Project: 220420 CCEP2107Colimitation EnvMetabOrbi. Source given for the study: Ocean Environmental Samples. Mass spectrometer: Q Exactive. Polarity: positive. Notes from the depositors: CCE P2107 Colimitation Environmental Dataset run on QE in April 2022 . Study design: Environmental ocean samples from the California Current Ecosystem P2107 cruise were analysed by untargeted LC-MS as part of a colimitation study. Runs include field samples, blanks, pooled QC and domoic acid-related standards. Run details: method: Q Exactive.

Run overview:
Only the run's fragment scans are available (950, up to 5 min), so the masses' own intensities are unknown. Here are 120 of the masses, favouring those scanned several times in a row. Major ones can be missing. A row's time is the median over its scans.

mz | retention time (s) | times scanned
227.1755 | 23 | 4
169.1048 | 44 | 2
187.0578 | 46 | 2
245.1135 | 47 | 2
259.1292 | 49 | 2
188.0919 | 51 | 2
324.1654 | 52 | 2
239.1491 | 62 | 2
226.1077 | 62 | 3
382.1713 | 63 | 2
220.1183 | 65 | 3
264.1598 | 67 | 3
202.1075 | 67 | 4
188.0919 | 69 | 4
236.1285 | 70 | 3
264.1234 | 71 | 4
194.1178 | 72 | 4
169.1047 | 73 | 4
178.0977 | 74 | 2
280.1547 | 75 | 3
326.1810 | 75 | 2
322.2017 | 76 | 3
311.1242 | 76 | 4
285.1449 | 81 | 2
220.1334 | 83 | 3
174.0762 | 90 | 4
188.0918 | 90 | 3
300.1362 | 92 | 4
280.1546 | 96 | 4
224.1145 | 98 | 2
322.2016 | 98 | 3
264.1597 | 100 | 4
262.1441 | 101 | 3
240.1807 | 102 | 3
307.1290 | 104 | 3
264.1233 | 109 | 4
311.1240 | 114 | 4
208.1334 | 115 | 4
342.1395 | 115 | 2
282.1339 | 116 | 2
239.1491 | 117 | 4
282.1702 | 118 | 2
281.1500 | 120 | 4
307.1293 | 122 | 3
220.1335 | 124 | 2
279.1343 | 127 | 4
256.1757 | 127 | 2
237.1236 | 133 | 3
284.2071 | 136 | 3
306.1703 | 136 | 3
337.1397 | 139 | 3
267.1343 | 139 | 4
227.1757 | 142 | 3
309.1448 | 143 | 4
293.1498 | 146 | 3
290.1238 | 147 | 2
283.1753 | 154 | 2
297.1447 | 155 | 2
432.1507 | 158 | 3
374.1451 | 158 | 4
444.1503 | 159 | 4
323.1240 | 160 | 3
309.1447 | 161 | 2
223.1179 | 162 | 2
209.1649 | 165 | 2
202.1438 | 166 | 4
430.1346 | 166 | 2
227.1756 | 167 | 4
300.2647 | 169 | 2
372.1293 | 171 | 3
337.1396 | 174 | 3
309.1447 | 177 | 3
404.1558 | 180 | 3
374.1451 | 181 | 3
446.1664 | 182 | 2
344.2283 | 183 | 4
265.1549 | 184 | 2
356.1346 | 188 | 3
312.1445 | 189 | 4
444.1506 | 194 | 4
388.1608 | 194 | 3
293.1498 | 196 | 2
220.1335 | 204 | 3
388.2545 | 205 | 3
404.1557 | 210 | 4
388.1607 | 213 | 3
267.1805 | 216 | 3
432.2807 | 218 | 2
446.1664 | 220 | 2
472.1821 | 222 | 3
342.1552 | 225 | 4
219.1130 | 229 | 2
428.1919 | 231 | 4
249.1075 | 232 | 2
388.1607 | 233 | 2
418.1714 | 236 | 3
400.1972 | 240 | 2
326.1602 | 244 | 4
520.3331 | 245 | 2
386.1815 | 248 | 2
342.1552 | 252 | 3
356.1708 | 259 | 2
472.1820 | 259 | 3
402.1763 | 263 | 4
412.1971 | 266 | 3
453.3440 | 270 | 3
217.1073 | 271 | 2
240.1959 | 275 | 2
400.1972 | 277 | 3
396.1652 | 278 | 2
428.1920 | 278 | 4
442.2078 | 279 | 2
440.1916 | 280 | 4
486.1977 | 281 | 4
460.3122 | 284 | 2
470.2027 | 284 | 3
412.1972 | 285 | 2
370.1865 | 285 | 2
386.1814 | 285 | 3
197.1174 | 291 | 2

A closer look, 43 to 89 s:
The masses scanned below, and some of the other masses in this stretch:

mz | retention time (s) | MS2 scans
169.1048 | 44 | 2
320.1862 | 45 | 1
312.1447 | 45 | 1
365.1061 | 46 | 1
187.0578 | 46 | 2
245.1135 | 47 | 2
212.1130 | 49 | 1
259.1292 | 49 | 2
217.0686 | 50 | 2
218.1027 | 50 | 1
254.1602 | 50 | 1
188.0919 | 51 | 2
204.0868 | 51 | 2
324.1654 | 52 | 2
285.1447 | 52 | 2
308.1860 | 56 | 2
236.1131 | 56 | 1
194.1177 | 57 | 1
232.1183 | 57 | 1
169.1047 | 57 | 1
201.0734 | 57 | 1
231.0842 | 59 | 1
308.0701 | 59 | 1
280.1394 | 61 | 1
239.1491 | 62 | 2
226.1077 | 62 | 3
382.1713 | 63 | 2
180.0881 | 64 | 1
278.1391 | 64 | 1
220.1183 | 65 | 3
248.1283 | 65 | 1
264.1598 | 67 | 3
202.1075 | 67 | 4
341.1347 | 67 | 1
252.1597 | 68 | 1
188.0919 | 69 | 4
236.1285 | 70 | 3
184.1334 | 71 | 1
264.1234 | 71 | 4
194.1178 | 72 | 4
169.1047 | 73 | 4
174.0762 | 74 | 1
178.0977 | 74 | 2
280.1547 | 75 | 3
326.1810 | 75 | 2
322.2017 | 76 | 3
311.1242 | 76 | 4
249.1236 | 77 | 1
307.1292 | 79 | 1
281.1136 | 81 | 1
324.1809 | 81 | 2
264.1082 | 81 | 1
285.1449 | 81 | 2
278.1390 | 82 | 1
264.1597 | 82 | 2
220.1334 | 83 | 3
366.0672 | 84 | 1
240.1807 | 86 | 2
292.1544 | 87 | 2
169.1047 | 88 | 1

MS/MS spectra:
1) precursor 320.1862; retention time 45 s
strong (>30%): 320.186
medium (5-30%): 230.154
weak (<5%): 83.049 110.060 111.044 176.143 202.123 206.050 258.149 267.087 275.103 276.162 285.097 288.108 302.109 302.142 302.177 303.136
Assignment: Best ion formula, uncertain: C18H26NO4+. The call may need more than this one scan.
Fragment ions: 83.049 C5H7O+; 110.060 C6H8NO+; 111.044 C6H7O2+; 176.143 C12H18N+; 202.123 C13H16NO+; 230.154 C15H20NO+; 258.149 C16H20NO2+; 320.186 C18H26NO4+ (precursor)

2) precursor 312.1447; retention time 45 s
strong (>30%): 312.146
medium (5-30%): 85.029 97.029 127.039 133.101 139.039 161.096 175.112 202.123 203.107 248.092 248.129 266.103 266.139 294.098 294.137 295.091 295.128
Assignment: [M+H]+ of C15H21NO6; a weak lead is Domoic acid, CC(=CC=CC(C)C(=O)O)C1CNC(C(=O)O)C1CC(=O)O or something close to it.
Fragment ions: 85.029 C4H5O2+; 97.029 C5H5O2+; 127.039 C6H7O3+; 133.101 C10H13+; 139.039 C7H7O3+; 161.096 C11H13O+; 175.112 C12H15O+; 202.123 C13H16NO+; 203.107 C13H15O2+; 248.092 C13H14NO4+; 248.129 C14H18NO3+; 266.103 C13H16NO5+; 266.139 C14H20NO4+; 312.146 C15H22NO6+ (precursor)
Possible structures for C15H21NO6 [M+H]+ (probability): 36% Domoic acid, CC(=CC=CC(C)C(=O)O)C1CNC(C(=O)O)C1CC(=O)O; 64% none of these

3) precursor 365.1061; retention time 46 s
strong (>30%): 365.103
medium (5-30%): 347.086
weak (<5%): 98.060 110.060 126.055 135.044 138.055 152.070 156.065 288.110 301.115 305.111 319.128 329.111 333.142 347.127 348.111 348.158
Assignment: Small ions: 110.060 C6H8NO+, 98.060 C5H8NO+.

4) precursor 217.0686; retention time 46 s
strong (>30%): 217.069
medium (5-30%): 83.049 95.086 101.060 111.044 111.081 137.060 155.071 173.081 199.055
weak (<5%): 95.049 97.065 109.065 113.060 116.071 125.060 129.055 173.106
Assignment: Small ions: 101.060 C5H9O2+.

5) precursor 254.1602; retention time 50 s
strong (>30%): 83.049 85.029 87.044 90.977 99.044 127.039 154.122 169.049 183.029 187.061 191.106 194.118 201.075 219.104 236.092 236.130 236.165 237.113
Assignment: No confident match or formula.

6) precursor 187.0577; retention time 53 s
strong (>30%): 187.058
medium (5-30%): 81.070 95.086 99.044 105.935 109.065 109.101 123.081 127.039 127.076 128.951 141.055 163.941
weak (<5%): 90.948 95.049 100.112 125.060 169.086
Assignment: Best ion formula, uncertain: C6H12NaO5+.

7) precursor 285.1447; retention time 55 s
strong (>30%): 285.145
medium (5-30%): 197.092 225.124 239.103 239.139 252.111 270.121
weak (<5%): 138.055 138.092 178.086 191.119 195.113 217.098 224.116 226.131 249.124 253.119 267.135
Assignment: Likely Palythene, CC=CNC1=C(OC)C(=NCC(=O)O)CC(O)(CO)C1 (C13H20N2O5, [M+H]+). Likely class: Carboxylic acids and derivatives.
Fragment ions: 138.055 C7H8NO2+; 138.092 C8H12NO+; 178.086 C10H12NO2+; 195.113 C10H15N2O2+; 197.092 C9H13N2O3+; 224.116 C11H16N2O3+•; 225.124 C11H17N2O3+; 226.131 C11H18N2O3+•; 239.103 C11H15N2O4+; 239.139 C12H19N2O3+; 249.124 C13H17N2O3+; 252.111 C12H16N2O4+•; 253.119 C12H17N2O4+; 267.135 C13H19N2O4+; 270.121 C12H18N2O5+•; 285.145 C13H21N2O5+ (precursor)
Possible structures for C13H20N2O5 [M+H]+ (probability): 76% Palythene, CC=CNC1=C(OC)C(=NCC(=O)O)CC(O)(CO)C1; 24% none of these

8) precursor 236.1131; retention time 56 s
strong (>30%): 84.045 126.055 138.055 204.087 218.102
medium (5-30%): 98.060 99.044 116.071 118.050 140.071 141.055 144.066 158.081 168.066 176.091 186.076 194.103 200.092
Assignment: Likely Methyl 2-acetamido-2-deoxy-glucopyranoside, COC1OC(CO)C(O)C(O)C1NC(C)=O or a close isomer (C9H17NO6, [M+H]+).
Fragment ions: 84.045 C4H6NO+; 98.060 C5H8NO+; 99.044 C5H7O2+; 116.071 C5H10NO2+; 118.050 C4H8NO3+; 126.055 C6H8NO2+; 138.055 C7H8NO2+; 140.071 C7H10NO2+; 141.055 C7H9O3+; 144.066 C6H10NO3+; 158.081 C7H12NO3+; 168.066 C8H10NO3+; 176.091 C7H14NO4+; 186.076 C8H12NO4+; 194.103 C7H16NO5+; 200.092 C9H14NO4+; 204.087 C8H14NO5+; 218.102 C9H16NO5+

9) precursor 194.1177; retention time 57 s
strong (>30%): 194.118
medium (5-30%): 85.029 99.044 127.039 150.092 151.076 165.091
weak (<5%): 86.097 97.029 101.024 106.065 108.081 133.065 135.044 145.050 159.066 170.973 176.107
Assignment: Precursor loses H2O to 176.107, C3H9N to 135.044. Small ions: 165.091 C10H13O2+, 151.076 C9H11O2+, 150.092 C9H12NO+, 108.081 C7H10N+, 106.065 C7H8N+, 99.044 C5H7O2+, 97.029 C5H5O2+, 86.097 C5H12N+, 85.029 C4H5O2+.

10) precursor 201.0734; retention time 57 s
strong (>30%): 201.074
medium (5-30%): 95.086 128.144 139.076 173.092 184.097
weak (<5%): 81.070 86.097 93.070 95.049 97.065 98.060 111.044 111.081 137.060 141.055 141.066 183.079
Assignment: Small ions: 141.066 C6H9N2O2+, 98.060 C5H8NO+.

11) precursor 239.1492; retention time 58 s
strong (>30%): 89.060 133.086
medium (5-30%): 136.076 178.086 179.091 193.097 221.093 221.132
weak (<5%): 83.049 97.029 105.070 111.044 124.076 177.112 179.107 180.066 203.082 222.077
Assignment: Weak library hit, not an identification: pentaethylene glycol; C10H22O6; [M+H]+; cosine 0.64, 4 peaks. Ranked ion formulas (unconfirmed): C10H23O6+ 0.50. Small ions: 136.076 C8H10NO+, 133.086 C6H13O3+, 89.060 C4H9O2+. Often a marker: 133.086 (polyethylene glycol unit), 89.060 (polyethylene glycol unit); isomers are possible.

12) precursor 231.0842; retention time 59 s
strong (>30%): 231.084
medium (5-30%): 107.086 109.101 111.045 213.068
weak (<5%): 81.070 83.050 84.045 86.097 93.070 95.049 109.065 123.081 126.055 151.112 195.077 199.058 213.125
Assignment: Precursor loses CH4O to 199.058. Small ions: 126.055 C6H8NO2+, 107.086 C8H11+, 95.049 C6H7O+, 93.070 C7H9+, 84.045 C4H6NO+, 81.070 C6H9+.

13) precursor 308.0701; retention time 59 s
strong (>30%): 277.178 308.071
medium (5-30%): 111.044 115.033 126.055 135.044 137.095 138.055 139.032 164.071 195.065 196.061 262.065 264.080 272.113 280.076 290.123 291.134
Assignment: Precursor loses CO to 280.076, CO2 to 264.080, CH2O2 to 262.065. Small ions: 138.055 C7H8NO2+, 126.055 C6H8NO2+, 111.044 C6H7O2+.

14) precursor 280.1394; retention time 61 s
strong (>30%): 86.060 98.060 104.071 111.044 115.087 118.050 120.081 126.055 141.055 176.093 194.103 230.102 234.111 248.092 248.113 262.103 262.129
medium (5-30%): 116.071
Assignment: Likely formula C11H21NO7 ([M+H]+, ion C11H22NO7+).
Fragment ions: 86.060 C4H8NO+; 98.060 C5H8NO+; 104.071 C4H10NO2+; 111.044 C6H7O2+; 116.071 C5H10NO2+; 118.050 C4H8NO3+; 120.081 C8H10N+; 126.055 C6H8NO2+; 141.055 C7H9O3+; 176.093 C7H14NO4+; 194.103 C7H16NO5+; 230.102 C10H16NO5+; 248.113 C10H18NO6+; 262.129 C11H20NO6+

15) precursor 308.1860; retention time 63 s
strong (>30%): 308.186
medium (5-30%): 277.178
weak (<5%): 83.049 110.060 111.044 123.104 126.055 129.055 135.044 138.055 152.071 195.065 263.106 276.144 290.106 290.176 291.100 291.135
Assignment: Best ion formula, uncertain: C17H26NO4+.
Fragment ions: 83.049 C5H7O+; 110.060 C6H8NO+; 111.044 C6H7O2+; 126.055 C6H8NO2+; 129.055 C6H9O3+; 135.044 C8H7O2+; 138.055 C7H8NO2+; 152.071 C8H10NO2+; 195.065 C10H11O4+; 290.176 C17H24NO3+; 308.186 C17H26NO4+ (precursor)

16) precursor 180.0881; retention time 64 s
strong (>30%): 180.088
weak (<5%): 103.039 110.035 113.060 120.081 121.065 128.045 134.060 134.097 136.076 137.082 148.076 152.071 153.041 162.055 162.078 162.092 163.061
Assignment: Likely formula C7H9N5O ([M+H]+, ion C7H10N5O+).

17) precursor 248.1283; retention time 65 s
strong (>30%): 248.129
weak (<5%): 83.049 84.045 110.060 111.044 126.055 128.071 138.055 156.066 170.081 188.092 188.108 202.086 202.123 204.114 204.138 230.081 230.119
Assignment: The ion is C14H18NO3+.
Fragment ions: 83.049 C5H7O+; 84.045 C4H6NO+; 110.060 C6H8NO+; 111.044 C6H7O2+; 126.055 C6H8NO2+; 128.071 C6H10NO2+; 138.055 C7H8NO2+; 156.066 C7H10NO3+; 170.081 C8H12NO3+; 188.108 C12H14NO+; 202.086 C12H12NO2+; 202.123 C13H16NO+; 204.114 C13H16O2+•; 204.138 C13H18NO+; 248.129 C14H18NO3+ (precursor)

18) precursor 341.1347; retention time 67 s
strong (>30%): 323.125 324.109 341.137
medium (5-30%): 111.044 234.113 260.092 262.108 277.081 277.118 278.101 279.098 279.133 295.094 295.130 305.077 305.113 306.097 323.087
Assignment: Precursor loses NH3 to 324.109, H2O to 323.125, H2O + NH3 to 306.097, 2 H2O to 305.113. Small ions: 111.044 C6H7O2+.

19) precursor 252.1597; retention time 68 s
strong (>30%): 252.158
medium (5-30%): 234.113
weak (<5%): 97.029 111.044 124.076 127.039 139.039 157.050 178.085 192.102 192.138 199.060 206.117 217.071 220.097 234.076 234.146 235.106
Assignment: Precursor loses C2H6O to 206.117, C2H4O2 to 192.138. Small ions: 139.039 C7H7O3+, 127.039 C6H7O3+, 124.076 C7H10NO+, 111.044 C6H7O2+, 97.029 C5H5O2+.

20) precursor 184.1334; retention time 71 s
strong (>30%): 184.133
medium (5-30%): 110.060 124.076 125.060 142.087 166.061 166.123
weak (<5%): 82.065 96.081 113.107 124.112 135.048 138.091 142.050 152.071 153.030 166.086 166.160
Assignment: Likely formula C10H17NO2 ([M+H]+, ion C10H18NO2+).
Fragment ions: 82.065 C5H8N+; 96.081 C6H10N+; 110.060 C6H8NO+; 124.076 C7H10NO+; 124.112 C8H14N+; 125.060 C7H9O2+; 138.091 C8H12NO+; 142.087 C7H12NO2+; 166.123 C10H16NO+; 184.133 C10H18NO2+ (precursor)

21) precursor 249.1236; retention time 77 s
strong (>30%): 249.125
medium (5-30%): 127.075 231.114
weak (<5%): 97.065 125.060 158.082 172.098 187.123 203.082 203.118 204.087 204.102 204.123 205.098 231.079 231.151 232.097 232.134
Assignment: Likely formula C13H16N2O3 ([M+H]+, ion C13H17N2O3+). This scan alone may not settle the call.
Fragment ions: 97.065 C6H9O+; 125.060 C7H9O2+; 127.075 C7H11O2+; 158.082 C7H12NO3+; 187.123 C12H15N2+; 203.082 C11H11N2O2+; 203.118 C12H15N2O+; 204.102 C12H14NO2+; 205.098 C11H13N2O2+; 231.114 C13H15N2O2+; 232.097 C13H14NO3+; 249.125 C13H17N2O3+ (precursor)

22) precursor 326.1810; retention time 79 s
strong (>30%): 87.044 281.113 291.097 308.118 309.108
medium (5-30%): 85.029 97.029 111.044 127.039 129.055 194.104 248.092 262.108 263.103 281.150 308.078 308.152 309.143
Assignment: Best ion formula, uncertain: C13H28NO8+. The call may need more than this one scan.

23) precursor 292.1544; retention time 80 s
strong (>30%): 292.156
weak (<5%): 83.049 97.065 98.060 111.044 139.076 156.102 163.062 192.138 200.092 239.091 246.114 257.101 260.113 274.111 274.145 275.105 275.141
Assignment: The ion is C16H22NO4+.
Fragment ions: 83.049 C5H7O+; 97.065 C6H9O+; 98.060 C5H8NO+; 111.044 C6H7O2+; 139.076 C8H11O2+; 156.102 C8H14NO2+; 192.138 C12H18NO+; 200.092 C9H14NO4+; 292.156 C16H22NO4+ (precursor)

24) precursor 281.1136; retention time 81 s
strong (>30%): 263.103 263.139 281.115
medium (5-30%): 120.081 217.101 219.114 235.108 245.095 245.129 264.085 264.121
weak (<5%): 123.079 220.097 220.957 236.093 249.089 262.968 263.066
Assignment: Best ion formula, uncertain: C13H17N2O5+. The call may need more than this one scan.

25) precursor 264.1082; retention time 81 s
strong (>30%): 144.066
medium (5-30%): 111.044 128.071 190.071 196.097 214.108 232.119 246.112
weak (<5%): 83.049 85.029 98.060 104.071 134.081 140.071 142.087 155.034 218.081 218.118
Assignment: Likely formula C10H17NO7 ([M+H]+, ion C10H18NO7+).
Fragment ions: 83.049 C5H7O+; 111.044 C6H7O2+; 128.071 C6H10NO2+; 144.066 C6H10NO3+; 155.034 C7H7O4+; 190.071 C7H12NO5+
Possible structures for C10H17NO7 [M+H]+ (probability): 9% CC(O)C(NC(CCCC(=O)O)C(=O)O)C(=O)O; 8% 2-acetamido-5-(2,3-dihydroxypropoxy)-5-oxopentanoic acid, CC(=O)NC(CCC(=O)OCC(O)CO)C(=O)O; 83% none of these

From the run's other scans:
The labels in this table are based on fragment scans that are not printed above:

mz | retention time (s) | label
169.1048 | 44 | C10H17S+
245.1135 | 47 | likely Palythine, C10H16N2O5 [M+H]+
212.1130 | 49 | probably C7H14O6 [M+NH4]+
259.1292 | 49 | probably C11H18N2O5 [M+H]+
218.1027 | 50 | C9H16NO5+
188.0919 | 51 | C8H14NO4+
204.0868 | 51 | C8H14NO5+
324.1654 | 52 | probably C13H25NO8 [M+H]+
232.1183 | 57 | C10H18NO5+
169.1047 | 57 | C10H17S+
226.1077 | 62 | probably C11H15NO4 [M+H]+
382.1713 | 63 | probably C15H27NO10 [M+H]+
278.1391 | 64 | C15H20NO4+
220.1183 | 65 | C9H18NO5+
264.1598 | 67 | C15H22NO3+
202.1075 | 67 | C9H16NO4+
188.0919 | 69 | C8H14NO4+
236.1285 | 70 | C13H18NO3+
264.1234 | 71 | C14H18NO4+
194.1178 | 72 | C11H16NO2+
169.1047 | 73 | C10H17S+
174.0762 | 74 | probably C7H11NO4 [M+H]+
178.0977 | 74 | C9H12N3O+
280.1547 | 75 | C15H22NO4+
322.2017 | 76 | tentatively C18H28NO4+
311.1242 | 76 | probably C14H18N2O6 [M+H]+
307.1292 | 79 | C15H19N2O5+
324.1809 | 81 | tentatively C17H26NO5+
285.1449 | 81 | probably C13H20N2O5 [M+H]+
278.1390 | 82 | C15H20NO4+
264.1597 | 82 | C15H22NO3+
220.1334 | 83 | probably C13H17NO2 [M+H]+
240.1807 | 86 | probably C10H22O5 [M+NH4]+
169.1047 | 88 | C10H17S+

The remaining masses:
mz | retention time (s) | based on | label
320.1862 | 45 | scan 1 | tentatively C18H26NO4+
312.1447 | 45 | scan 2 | tentatively Domoic acid or an isomer, C15H21NO6 [M+H]+
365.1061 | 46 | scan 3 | unlabelled
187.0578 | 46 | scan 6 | tentatively C6H12NaO5+
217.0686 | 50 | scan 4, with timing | probably [M+Na]+ of the molecule that gives 212.1130 (C7H14O6)
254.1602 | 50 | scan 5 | unlabelled
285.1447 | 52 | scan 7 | likely Palythene, C13H20N2O5 [M+H]+
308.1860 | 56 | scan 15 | tentatively C17H26NO4+
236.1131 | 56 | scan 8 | likely Methyl 2-acetamido-2-deoxy-glucopyranoside or an isomer, C9H17NO6 [M+H]+
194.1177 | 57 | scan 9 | unlabelled
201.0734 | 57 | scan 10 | unlabelled
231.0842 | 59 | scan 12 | unlabelled
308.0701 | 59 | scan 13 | unlabelled
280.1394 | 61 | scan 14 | probably C11H21NO7 [M+H]+
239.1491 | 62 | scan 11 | unlabelled
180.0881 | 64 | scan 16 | probably C7H9N5O [M+H]+
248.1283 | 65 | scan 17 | C14H18NO3+
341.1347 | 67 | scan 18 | unlabelled
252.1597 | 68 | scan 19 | unlabelled
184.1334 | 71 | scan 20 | probably C10H17NO2 [M+H]+
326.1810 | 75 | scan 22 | tentatively C13H28NO8+
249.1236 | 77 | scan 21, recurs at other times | probably C13H16N2O3 [M+H]+ (perhaps background, or a peak's tail)
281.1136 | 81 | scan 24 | tentatively C13H17N2O5+
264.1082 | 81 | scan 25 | probably C10H17NO7 [M+H]+
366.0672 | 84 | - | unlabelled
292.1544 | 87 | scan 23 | C16H22NO4+

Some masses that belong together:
- At 49 s, 2 masses probably come from one molecule, C7H14O6: 212.1130 [M+NH4]+ and 217.0686 [M+Na]+.